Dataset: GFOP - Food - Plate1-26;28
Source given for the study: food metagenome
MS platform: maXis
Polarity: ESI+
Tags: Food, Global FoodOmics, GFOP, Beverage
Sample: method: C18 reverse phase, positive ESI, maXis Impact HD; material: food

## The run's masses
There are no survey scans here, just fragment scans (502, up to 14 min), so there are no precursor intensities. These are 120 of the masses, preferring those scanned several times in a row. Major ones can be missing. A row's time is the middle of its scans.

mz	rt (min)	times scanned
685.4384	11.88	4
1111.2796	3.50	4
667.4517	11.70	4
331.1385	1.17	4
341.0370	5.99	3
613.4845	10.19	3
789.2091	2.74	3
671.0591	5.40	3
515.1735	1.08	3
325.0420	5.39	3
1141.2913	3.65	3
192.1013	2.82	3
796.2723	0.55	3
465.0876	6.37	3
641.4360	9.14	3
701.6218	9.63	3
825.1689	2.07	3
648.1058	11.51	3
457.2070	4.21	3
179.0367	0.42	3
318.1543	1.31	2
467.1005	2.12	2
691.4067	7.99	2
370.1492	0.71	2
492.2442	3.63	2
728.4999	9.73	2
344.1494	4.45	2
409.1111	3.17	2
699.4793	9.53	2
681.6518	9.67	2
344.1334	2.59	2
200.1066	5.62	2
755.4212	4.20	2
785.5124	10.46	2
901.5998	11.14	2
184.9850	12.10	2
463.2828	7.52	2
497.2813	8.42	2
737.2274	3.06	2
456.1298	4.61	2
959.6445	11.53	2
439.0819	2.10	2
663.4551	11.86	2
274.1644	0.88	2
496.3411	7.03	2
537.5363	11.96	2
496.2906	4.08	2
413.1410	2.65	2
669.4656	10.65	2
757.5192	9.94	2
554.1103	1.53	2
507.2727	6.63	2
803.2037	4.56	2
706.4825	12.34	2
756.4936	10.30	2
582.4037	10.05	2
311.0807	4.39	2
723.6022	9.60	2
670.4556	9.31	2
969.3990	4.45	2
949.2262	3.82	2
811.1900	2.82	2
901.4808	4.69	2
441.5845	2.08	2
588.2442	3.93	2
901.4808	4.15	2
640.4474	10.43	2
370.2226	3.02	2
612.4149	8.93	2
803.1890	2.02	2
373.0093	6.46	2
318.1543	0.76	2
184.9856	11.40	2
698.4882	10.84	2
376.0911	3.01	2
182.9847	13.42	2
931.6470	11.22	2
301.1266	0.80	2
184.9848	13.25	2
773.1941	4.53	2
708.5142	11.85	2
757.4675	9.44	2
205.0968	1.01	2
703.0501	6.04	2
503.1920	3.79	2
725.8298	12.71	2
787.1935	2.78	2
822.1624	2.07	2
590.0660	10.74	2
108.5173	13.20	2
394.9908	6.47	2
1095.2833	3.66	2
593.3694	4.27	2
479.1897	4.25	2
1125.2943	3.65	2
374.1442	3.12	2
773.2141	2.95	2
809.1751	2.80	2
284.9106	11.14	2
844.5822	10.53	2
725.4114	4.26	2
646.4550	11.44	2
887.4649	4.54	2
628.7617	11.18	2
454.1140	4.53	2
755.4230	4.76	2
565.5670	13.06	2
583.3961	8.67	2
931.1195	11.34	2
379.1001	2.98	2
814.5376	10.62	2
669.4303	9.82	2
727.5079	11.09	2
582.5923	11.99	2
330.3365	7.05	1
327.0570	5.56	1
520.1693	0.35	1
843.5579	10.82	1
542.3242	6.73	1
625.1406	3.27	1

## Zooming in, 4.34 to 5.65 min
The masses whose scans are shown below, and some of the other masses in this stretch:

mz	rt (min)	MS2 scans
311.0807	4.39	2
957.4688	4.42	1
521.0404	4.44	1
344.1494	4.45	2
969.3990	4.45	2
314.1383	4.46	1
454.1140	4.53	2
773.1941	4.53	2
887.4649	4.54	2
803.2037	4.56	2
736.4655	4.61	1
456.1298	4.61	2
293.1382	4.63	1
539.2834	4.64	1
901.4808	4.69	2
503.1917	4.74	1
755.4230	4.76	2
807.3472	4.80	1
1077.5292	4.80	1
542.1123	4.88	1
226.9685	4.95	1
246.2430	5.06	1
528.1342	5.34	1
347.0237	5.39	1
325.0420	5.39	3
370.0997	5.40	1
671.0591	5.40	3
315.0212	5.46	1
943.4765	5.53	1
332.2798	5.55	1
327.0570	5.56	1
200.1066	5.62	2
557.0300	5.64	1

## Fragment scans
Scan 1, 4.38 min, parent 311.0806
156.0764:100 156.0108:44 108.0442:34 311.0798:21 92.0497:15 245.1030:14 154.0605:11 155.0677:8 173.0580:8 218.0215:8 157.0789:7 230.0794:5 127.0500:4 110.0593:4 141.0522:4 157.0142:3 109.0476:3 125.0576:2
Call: Likely Sulfadimethoxine, COc1cc(NS(=O)(=O)c2ccc(N)cc2)nc(OC)n1 (C12H14N4O4S, [M+H]+). (p = 0.79). Likely class: Benzene and substituted derivatives.
Peak formulas, by exact mass: 92.0497 = C6H6N+ (*c1ccc(N)cc1); 108.0442 = C6H6NO+; 110.0593 = C6H8NO+; 127.0500 = C5H7N2O2+; 154.0605 = C6H8N3O2+ (*Nc1cc(OC)nc(OC)n1); 156.0108 = C6H6NO2S+ (*S(=O)(=O)c1ccc(N)cc1); 156.0764 = C6H10N3O2+ (*Nc1cc(OC)nc(OC)n1); 218.0215 = C6H8N3O4S+ (*S(=O)(=O)Nc1cc(OC)nc(OC)n1); 245.1030 = C12H13N4O2+; 311.0798 = C12H15N4O4S+ (precursor)
Candidates for C12H14N4O4S [M+H]+, with the chance of each: 0.79 Sulfadimethoxine, COc1cc(NS(=O)(=O)c2ccc(N)cc2)nc(OC)n1; 0.09 sulphamoprine, COc1cc(OC)nc(NS(=O)(=O)c2ccc(N)cc2)n1; 0.05 Sulfadoxine, COc1ncnc(NS(=O)(=O)c2ccc(N)cc2)c1OC; 0.07 other

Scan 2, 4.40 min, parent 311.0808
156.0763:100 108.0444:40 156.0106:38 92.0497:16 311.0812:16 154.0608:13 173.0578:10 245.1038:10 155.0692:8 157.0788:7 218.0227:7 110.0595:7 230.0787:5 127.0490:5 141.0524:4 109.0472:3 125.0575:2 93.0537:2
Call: Likely Sulfadimethoxine, COc1cc(NS(=O)(=O)c2ccc(N)cc2)nc(OC)n1 (C12H14N4O4S, [M+H]+). (p = 0.79). Likely class: Benzene and substituted derivatives.
Peak formulas, by exact mass: 92.0497 = C6H6N+ (*c1ccc(N)cc1); 108.0444 = C6H6NO+; 110.0595 = C6H8NO+; 127.0490 = C5H7N2O2+; 154.0608 = C6H8N3O2+ (*Nc1cc(OC)nc(OC)n1); 155.0692 = C8H11O3+; 156.0106 = C6H6NO2S+ (*S(=O)(=O)c1ccc(N)cc1); 156.0763 = C6H10N3O2+ (*Nc1cc(OC)nc(OC)n1); 173.0578 = C9H7N3O+•; 218.0227 = C6H8N3O4S+ (*S(=O)(=O)Nc1cc(OC)nc(OC)n1); 245.1038 = C12H13N4O2+; 311.0812 = C12H15N4O4S+ (precursor)
Candidates for C12H14N4O4S [M+H]+, with the chance of each: 0.79 Sulfadimethoxine, COc1cc(NS(=O)(=O)c2ccc(N)cc2)nc(OC)n1; 0.09 sulphamoprine, COc1cc(OC)nc(NS(=O)(=O)c2ccc(N)cc2)n1; 0.05 Sulfadoxine, COc1ncnc(NS(=O)(=O)c2ccc(N)cc2)c1OC; 0.07 other

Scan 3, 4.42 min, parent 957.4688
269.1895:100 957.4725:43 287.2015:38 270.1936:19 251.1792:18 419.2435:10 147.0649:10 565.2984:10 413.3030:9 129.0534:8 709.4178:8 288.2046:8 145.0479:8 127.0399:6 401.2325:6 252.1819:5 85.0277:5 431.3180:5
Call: Ion formula probably C47H73O20+. (p = 0.57).
Peak formulas, by exact mass: 85.0277 = C4H5O2+; 129.0534 = C6H9O3+; 147.0649 = C6H11O4+; 251.1792 = C19H23+; 269.1895 = C19H25O+; 287.2015 = C19H27O2+; 401.2325 = C24H33O5+; 413.3030 = C27H41O3+; 419.2435 = C24H35O6+; 565.2984 = C30H45O10+; 957.4725 = C47H73O20+ (precursor)

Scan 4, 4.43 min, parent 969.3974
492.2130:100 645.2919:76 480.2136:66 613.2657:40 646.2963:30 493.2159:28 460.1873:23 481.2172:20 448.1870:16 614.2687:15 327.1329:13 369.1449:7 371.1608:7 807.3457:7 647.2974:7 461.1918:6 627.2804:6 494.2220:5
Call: Ion C47H61N4O18+, likely [M+H]+ of C47H60N4O18; structure open. (p = 0.86). Likely class: Tetrapyrroles and derivatives. A better scan would help confirm this.
Peak formulas, by exact mass: 327.1329 = C18H19N2O4+; 369.1449 = C20H21N2O5+; 371.1608 = C20H23N2O5+; 645.2919 = C35H41N4O8+

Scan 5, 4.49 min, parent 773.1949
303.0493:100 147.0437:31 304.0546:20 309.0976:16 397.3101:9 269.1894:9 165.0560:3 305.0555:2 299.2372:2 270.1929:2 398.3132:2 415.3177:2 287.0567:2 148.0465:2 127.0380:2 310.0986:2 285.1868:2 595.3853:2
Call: The ion is C36H37O19+. (p = 0.99). Likely class: Flavonoids.
Peak formulas, by exact mass: 147.0437 = C9H7O2+; 269.1894 = C19H25O+; 303.0493 = C15H11O7+; 309.0976 = C15H17O7+

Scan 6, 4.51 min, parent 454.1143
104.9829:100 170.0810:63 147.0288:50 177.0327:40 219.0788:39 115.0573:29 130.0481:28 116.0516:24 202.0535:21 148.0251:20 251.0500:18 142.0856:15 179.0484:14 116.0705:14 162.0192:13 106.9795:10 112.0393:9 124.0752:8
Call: Fragments with one fitting formula: 116.0705 C5H10NO2+, 112.0393 C5H6NO2+. Candidate ion formulas, none certain: C18H25NNaO9S+, score 0.09.

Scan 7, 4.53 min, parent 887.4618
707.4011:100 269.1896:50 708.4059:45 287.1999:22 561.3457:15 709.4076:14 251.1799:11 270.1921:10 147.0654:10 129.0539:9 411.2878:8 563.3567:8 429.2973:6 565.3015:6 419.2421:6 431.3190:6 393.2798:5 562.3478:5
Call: Ion C44H71O18+, likely [M+H]+ of C44H70O18; structure open. (p = 0.89). Likely class: Steroids and steroid derivatives.
Peak formulas, by exact mass: 129.0539 = C6H9O3+; 147.0654 = C6H11O4+; 251.1799 = C19H23+; 269.1896 = C19H25O+; 287.1999 = C19H27O2+; 393.2798 = C27H37O2+; 411.2878 = C27H39O3+; 419.2421 = C24H35O6+; 429.2973 = C27H41O4+; 561.3457 = C25H53O13+; 563.3567 = C32H51O8+; 565.3015 = C30H45O10+; 707.4011 = C38H59O12+

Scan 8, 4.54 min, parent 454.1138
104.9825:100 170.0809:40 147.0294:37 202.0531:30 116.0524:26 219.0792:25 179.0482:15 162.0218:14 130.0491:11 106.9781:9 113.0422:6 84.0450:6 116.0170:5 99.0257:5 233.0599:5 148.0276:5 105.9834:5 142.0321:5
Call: Fragments with one fitting formula: 130.0491 C5H8NO3+, 84.0450 C4H6NO+. Candidate ion formulas, none certain: C18H25NNaO9S+, score 0.12.

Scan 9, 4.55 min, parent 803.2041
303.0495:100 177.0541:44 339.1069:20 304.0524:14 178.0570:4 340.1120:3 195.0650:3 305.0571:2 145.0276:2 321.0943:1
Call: The ion is C37H39O20+. (p = 0.99). Likely class: Flavonoids.
Peak formulas, by exact mass: 177.0541 = C10H9O3+; 303.0495 = C15H11O7+; 339.1069 = C16H19O8+

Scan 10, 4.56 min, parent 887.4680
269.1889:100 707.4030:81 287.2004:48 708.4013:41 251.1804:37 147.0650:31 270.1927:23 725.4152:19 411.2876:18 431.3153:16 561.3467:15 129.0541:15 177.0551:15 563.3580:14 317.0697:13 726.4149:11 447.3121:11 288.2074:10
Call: Ion C44H71O18+, likely [M+H]+ of C44H70O18; structure open. (p = 0.88). Likely class: Steroids and steroid derivatives.
Peak formulas, by exact mass: 129.0541 = C6H9O3+; 147.0650 = C6H11O4+; 177.0551 = C10H9O3+; 251.1804 = C19H23+; 269.1889 = C19H25O+; 287.2004 = C19H27O2+; 288.2074 = C19H28O2+•; 317.0697 = C9H17O12+; 411.2876 = C27H39O3+; 431.3153 = C27H43O4+; 447.3121 = C27H43O5+; 561.3467 = C25H53O13+; 563.3580 = C32H51O8+; 726.4149 = C38H62O13+•

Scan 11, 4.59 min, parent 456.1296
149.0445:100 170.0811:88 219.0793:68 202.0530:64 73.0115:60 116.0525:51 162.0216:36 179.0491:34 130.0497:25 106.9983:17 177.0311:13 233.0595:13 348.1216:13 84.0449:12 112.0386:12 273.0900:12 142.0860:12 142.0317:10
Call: Ion formula probably C16H30N3O6S3+. (p = 0.69). Likely class: Carboxylic acids and derivatives.
Peak formulas, by exact mass: 73.0115 = C3H5S+; 84.0449 = C4H6NO+; 106.9983 = C3H7S2+; 112.0386 = C5H6NO2+; 116.0525 = C5H10NS+; 130.0497 = C5H8NO3+; 142.0317 = C6H8NOS+; 142.0860 = C7H12NO2+; 162.0216 = C5H8NO3S+; 170.0811 = C8H12NO3+; 202.0530 = C8H12NO3S+; 273.0900 = C11H17N2O4S+

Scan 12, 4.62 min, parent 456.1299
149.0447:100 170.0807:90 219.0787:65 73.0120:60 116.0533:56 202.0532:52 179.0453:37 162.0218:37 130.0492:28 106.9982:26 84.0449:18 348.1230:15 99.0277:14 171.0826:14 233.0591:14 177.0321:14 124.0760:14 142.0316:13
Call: Ion formula probably C16H30N3O6S3+. (p = 0.69). Likely class: Carboxylic acids and derivatives.
Peak formulas, by exact mass: 84.0449 = C4H6NO+; 116.0533 = C5H10NS+; 124.0760 = C7H10NO+; 130.0492 = C5H8NO3+; 142.0316 = C6H8NOS+; 162.0218 = C5H8NO3S+; 170.0807 = C8H12NO3+; 179.0453 = C8H7N2O3+; 202.0532 = C8H12NO3S+

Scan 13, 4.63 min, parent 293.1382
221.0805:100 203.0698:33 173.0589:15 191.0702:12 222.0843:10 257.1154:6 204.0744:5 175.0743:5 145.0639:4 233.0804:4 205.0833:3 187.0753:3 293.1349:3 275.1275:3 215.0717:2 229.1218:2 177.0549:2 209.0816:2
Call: The ion is C16H21O5+. (p = 1.00).
Peak formulas, by exact mass: 173.0589 = C11H9O2+; 175.0743 = C11H11O2+; 191.0702 = C11H11O3+; 203.0698 = C12H11O3+; 221.0805 = C12H13O4+; 257.1154 = C16H17O3+; 293.1349 = C16H21O5+ (precursor)
Candidates for C16H20O5 [M+H]+, with the chance of each: 0.15 Coriandrone B, COc1cc2c(c3c1CC(O)C(C)(C)O3)C(=O)OC(C)C2; 0.07 C=C(C)C(O)Cc1c(OC)cc2c(c1O)C(=O)OC(C)C2; 0.05 COc1cc2c(c(O)c1CC1OC1(C)C)C(=O)OC(C)C2 (in silico); 0.05 Coriandrone A, COc1cc2c(c3c1CC(C(C)(C)O)O3)C(=O)OC(C)C2; 0.68 other

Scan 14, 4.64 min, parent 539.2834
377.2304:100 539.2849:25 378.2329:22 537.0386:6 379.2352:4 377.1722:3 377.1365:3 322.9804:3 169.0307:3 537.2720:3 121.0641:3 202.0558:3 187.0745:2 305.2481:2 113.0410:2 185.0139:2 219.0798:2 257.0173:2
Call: Ion formula probably C26H44NaO10+. A better scan would help confirm this. (p = 0.60)

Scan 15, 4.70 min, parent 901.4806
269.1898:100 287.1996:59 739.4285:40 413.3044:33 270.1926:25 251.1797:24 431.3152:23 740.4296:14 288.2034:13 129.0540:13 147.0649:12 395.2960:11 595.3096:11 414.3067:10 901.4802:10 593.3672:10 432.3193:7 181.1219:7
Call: The ion is C45H73O18+. (p = 0.97). Likely class: Steroids and steroid derivatives.
Peak formulas, by exact mass: 129.0540 = C6H9O3+; 147.0649 = C6H11O4+; 181.1219 = C11H17O2+; 251.1797 = C19H23+; 269.1898 = C19H25O+; 287.1996 = C19H27O2+; 395.2960 = C27H39O2+; 413.3044 = C27H41O3+; 431.3152 = C27H43O4+; 593.3672 = C33H53O9+; 595.3096 = C31H47O11+; 901.4802 = C45H73O18+ (precursor)
Candidates, with the chance of each: 0.15 CC(CCC1(O)OC2CC3C4CC=C5CC(O)CC(OC6OC(CO)C(O)C(O)C6O)C5(C)C4CCC3(C)C2C1C)COC1OC(CO)C(O)C(O)C1OC1OC(C)C(O)C(O)C1O as [M+H-H2O]+; 0.09 CC(CCC1(O)OC2CC3C4CC=C5CC(O)CC(OC6OC(CO)C(O)C(O)C6OC6OC(C)C(O)C(O)C6O)C5(C)C4CCC3(C)C2C1C)COC1OC(CO)C(O)C(O)C1O as [M+H-H2O]+; 0.08 CC(CCC1(O)OC2CC3C4=CC=C5CC(OC6OC(CO)C(O)C(O)C6OC6OC(C)C(O)C(O)C6O)CCC5(C)C4CCC3(C)C2C1C)COC1OC(CO)C(O)C(O)C1O as [M+H]+; 0.04 CC1CCC2(OC1)OC1CC3C4CC=C5CC(OC6OC(CO)C(O)C(OC7OC(CO)C(O)C(O)C7O)C6OC6OC(C)C(O)C(O)C6O)CC(O)C5(C)C4CCC3(C)C1C2C as [M+H]+; 0.03 CC(CCC1(O)OC2CC3C4CC=C5CC(OC6OC(CO)C(O)C(O)C6OC6OC(C)C(O)C(O)C6O)CC(O)C5(C)C4CCC3(C)C2C1C)COC1OC(CO)C(O)C(O)C1O as [M+H-H2O]+ (in silico); 0.61 other

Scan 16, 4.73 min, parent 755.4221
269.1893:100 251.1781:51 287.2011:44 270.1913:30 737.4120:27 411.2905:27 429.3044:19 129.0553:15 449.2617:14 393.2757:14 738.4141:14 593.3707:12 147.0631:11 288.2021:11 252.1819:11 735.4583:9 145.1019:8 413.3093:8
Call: Ion C39H63O14+, likely [M+H]+ of C39H62O14; structure open. (p = 0.91). Likely class: Steroids and steroid derivatives.
Peak formulas, by exact mass: 129.0553 = C6H9O3+; 251.1781 = C19H23+; 269.1893 = C19H25O+; 287.2011 = C19H27O2+; 393.2757 = C27H37O2+; 411.2905 = C27H39O3+; 593.3707 = C33H53O9+; 737.4120 = C39H61O13+; 738.4141 = C39H62O13+•

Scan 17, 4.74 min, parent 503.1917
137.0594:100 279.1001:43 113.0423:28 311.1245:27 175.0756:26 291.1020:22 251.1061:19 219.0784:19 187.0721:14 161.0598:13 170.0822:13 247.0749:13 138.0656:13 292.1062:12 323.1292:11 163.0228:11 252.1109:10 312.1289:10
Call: Tentatively Dehydrodiconiferyl alcohol 4-O-beta-D-glucopyranoside, COc1cc(C2Oc3c(OC)cc(C=CCO)cc3C2CO)ccc1OC1OC(CO)C(O)C(O)C1O or a related isomer (C26H32O11, [M+H-H2O]+). (p = 0.62).
Peak formulas, by exact mass: 137.0594 = C8H9O2+; 161.0598 = C10H9O2+; 163.0228 = C5H7O6+; 175.0756 = C11H11O2+; 247.0749 = C17H11O2+; 251.1061 = C17H15O2+; 279.1001 = C18H15O3+; 291.1020 = C19H15O3+

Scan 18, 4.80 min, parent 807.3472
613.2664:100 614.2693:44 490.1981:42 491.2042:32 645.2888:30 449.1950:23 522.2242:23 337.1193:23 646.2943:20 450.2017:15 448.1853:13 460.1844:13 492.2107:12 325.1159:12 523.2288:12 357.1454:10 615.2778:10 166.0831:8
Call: Ion C41H51N4O13+, likely [M+H]+ of C41H50N4O13; structure open. (p = 0.94).
Peak formulas, by exact mass: 325.1159 = C18H17N2O4+; 448.1853 = C25H26N3O5+; 450.2017 = C25H28N3O5+; 460.1844 = C26H26N3O5+; 492.2107 = C27H30N3O6+; 646.2943 = C32H44N3O11+
Candidates for C41H50N4O13 [M+H]+, with the chance of each: 0.50 C=CC1=C(C)C(Cc2[nH]c(C3c4[nH]c(Cc5[nH]c(C=O)c(C)c5CCOC5OC(CO)C(O)C(O)C5O)c(C)c4C(=O)C3C(=O)OC)c(CCC(=O)O)c2C)NC1=O; 0.50 other

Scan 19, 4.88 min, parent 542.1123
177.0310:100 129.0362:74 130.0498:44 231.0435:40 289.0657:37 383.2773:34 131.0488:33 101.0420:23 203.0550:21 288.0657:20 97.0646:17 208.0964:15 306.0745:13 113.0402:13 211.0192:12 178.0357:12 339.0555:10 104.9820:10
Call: Fragments with one fitting formula: 130.0498 C5H8NO3+.

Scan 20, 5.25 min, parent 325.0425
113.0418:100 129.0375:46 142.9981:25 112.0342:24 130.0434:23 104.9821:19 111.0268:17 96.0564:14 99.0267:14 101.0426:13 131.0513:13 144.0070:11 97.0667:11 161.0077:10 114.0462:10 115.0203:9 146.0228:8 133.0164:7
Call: Fragments with one fitting formula: 142.9981 C5H3O5+. Candidate ion formulas, none certain: C12H13N4O3S2+, score 0.13.

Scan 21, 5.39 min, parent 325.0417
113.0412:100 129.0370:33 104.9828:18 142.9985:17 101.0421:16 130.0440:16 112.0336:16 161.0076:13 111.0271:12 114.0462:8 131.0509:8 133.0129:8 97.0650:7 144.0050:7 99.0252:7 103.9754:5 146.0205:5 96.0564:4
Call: Fragments with one fitting formula: 97.0650 C6H9O+. Candidate ion formulas, none certain: C12H13N4O3S2+, score 0.49.

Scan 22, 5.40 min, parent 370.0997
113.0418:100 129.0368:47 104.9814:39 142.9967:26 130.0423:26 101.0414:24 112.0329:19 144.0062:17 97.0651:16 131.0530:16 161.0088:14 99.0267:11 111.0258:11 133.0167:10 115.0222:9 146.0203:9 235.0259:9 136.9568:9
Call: Fragments with one fitting formula: 142.9967 C5H3O5+, 97.0651 C6H9O+.

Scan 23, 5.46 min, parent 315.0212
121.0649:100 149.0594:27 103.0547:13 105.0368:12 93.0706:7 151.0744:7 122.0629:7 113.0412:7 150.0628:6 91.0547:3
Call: Fragments with one fitting formula: 103.0547 C8H7+, 93.0706 C7H9+. Candidate ion formulas, none certain: C10H11N4O4S2+, score 0.45.

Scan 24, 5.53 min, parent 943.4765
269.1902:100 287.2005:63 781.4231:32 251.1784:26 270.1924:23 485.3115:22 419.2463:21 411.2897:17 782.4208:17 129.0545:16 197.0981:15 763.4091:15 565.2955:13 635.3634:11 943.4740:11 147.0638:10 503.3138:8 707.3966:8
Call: Precursor loses C6H10O5 to 781.4231, C6H12O6 to 763.4091.

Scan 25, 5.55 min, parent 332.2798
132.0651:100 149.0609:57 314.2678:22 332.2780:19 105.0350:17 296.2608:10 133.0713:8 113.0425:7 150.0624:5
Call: Ion formula probably C18H38NO4+. (p = 0.71).
Peak formulas, by exact mass: 132.0651 = C5H10NO3+; 314.2678 = C18H36NO3+; 332.2780 = C18H38NO4+ (precursor)
Candidates for C18H37NO4 [M+H]+, with the chance of each: 0.12 CCCCCCCCCCCCCN(C)C(C)(C(=O)O)C(O)O; 0.04 1-dodecyl-2-(hydroxymethyl)piperidine-3,4,5-triol, CCCCCCCCCCCCN1CC(O)C(O)C(O)C1CO; 0.84 other

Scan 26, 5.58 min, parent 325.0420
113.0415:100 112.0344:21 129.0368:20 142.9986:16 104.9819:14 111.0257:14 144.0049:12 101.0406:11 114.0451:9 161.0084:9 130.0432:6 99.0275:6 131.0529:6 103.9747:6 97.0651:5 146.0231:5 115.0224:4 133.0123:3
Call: Candidate ion formulas, none certain: C12H13N4O3S2+, score 0.54. The first would be C12H12N4O3S2 as [M+H]+. If C12H13N4O3S2+: fragment formulas: 142.9986 C6H7S2+, 130.0432 C4H8N3S+, 129.0368 C6H9OS+, 113.0415 C6H9S+, 111.0257 C6H7S+, 104.9819 C3H5S2+, 97.0651 C6H9O+.

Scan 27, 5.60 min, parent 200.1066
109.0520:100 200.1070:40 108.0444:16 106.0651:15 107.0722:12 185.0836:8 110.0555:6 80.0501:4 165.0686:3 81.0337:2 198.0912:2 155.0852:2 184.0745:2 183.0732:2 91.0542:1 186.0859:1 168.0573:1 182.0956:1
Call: Tentatively 3-(4-methylanilino)phenol, Cc1ccc(Nc2cccc(O)c2)cc1 or a related isomer (C13H13NO, [M+H]+). (p = 0.50).
Peak formulas, by exact mass: 106.0651 = C7H8N+; 107.0722 = C7H9N+•; 108.0444 = C6H6NO+; 109.0520 = C6H7NO+•; 200.1070 = C13H14NO+ (precursor)

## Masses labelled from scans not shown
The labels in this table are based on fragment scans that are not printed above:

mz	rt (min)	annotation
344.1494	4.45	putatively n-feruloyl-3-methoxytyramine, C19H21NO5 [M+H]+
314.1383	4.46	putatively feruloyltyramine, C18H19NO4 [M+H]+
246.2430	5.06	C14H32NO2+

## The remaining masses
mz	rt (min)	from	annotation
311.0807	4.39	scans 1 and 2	likely Sulfadimethoxine, C12H14N4O4S [M+H]+, often an added standard
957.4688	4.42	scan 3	tentatively C47H73O20+
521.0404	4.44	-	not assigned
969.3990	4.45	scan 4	probably C47H60N4O18 [M+H]+
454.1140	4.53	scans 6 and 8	not assigned
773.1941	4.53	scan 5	C36H37O19+
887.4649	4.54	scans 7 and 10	probably C44H70O18 [M+H]+
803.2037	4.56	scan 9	C37H39O20+
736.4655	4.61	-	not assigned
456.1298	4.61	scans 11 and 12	tentatively C16H30N3O6S3+
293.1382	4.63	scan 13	C16H21O5+
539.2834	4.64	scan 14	tentatively C26H44NaO10+
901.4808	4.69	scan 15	C45H73O18+
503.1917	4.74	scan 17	tentatively Dehydrodiconiferyl alcohol 4-O-beta-D-glucopyranoside or an isomer, C26H32O11 [M+H-H2O]+
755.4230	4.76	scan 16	probably C39H62O14 [M+H]+
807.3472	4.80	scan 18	probably C41H50N4O13 [M+H]+
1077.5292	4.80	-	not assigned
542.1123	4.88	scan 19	not assigned
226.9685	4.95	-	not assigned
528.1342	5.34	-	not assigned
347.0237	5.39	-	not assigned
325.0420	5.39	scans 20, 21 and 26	not assigned
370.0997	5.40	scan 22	not assigned
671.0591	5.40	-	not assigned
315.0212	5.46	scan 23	not assigned
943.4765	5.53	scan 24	not assigned
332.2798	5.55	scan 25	tentatively C18H38NO4+
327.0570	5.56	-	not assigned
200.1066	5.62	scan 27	tentatively 3-(4-methylanilino)phenol or an isomer, C13H13NO [M+H]+
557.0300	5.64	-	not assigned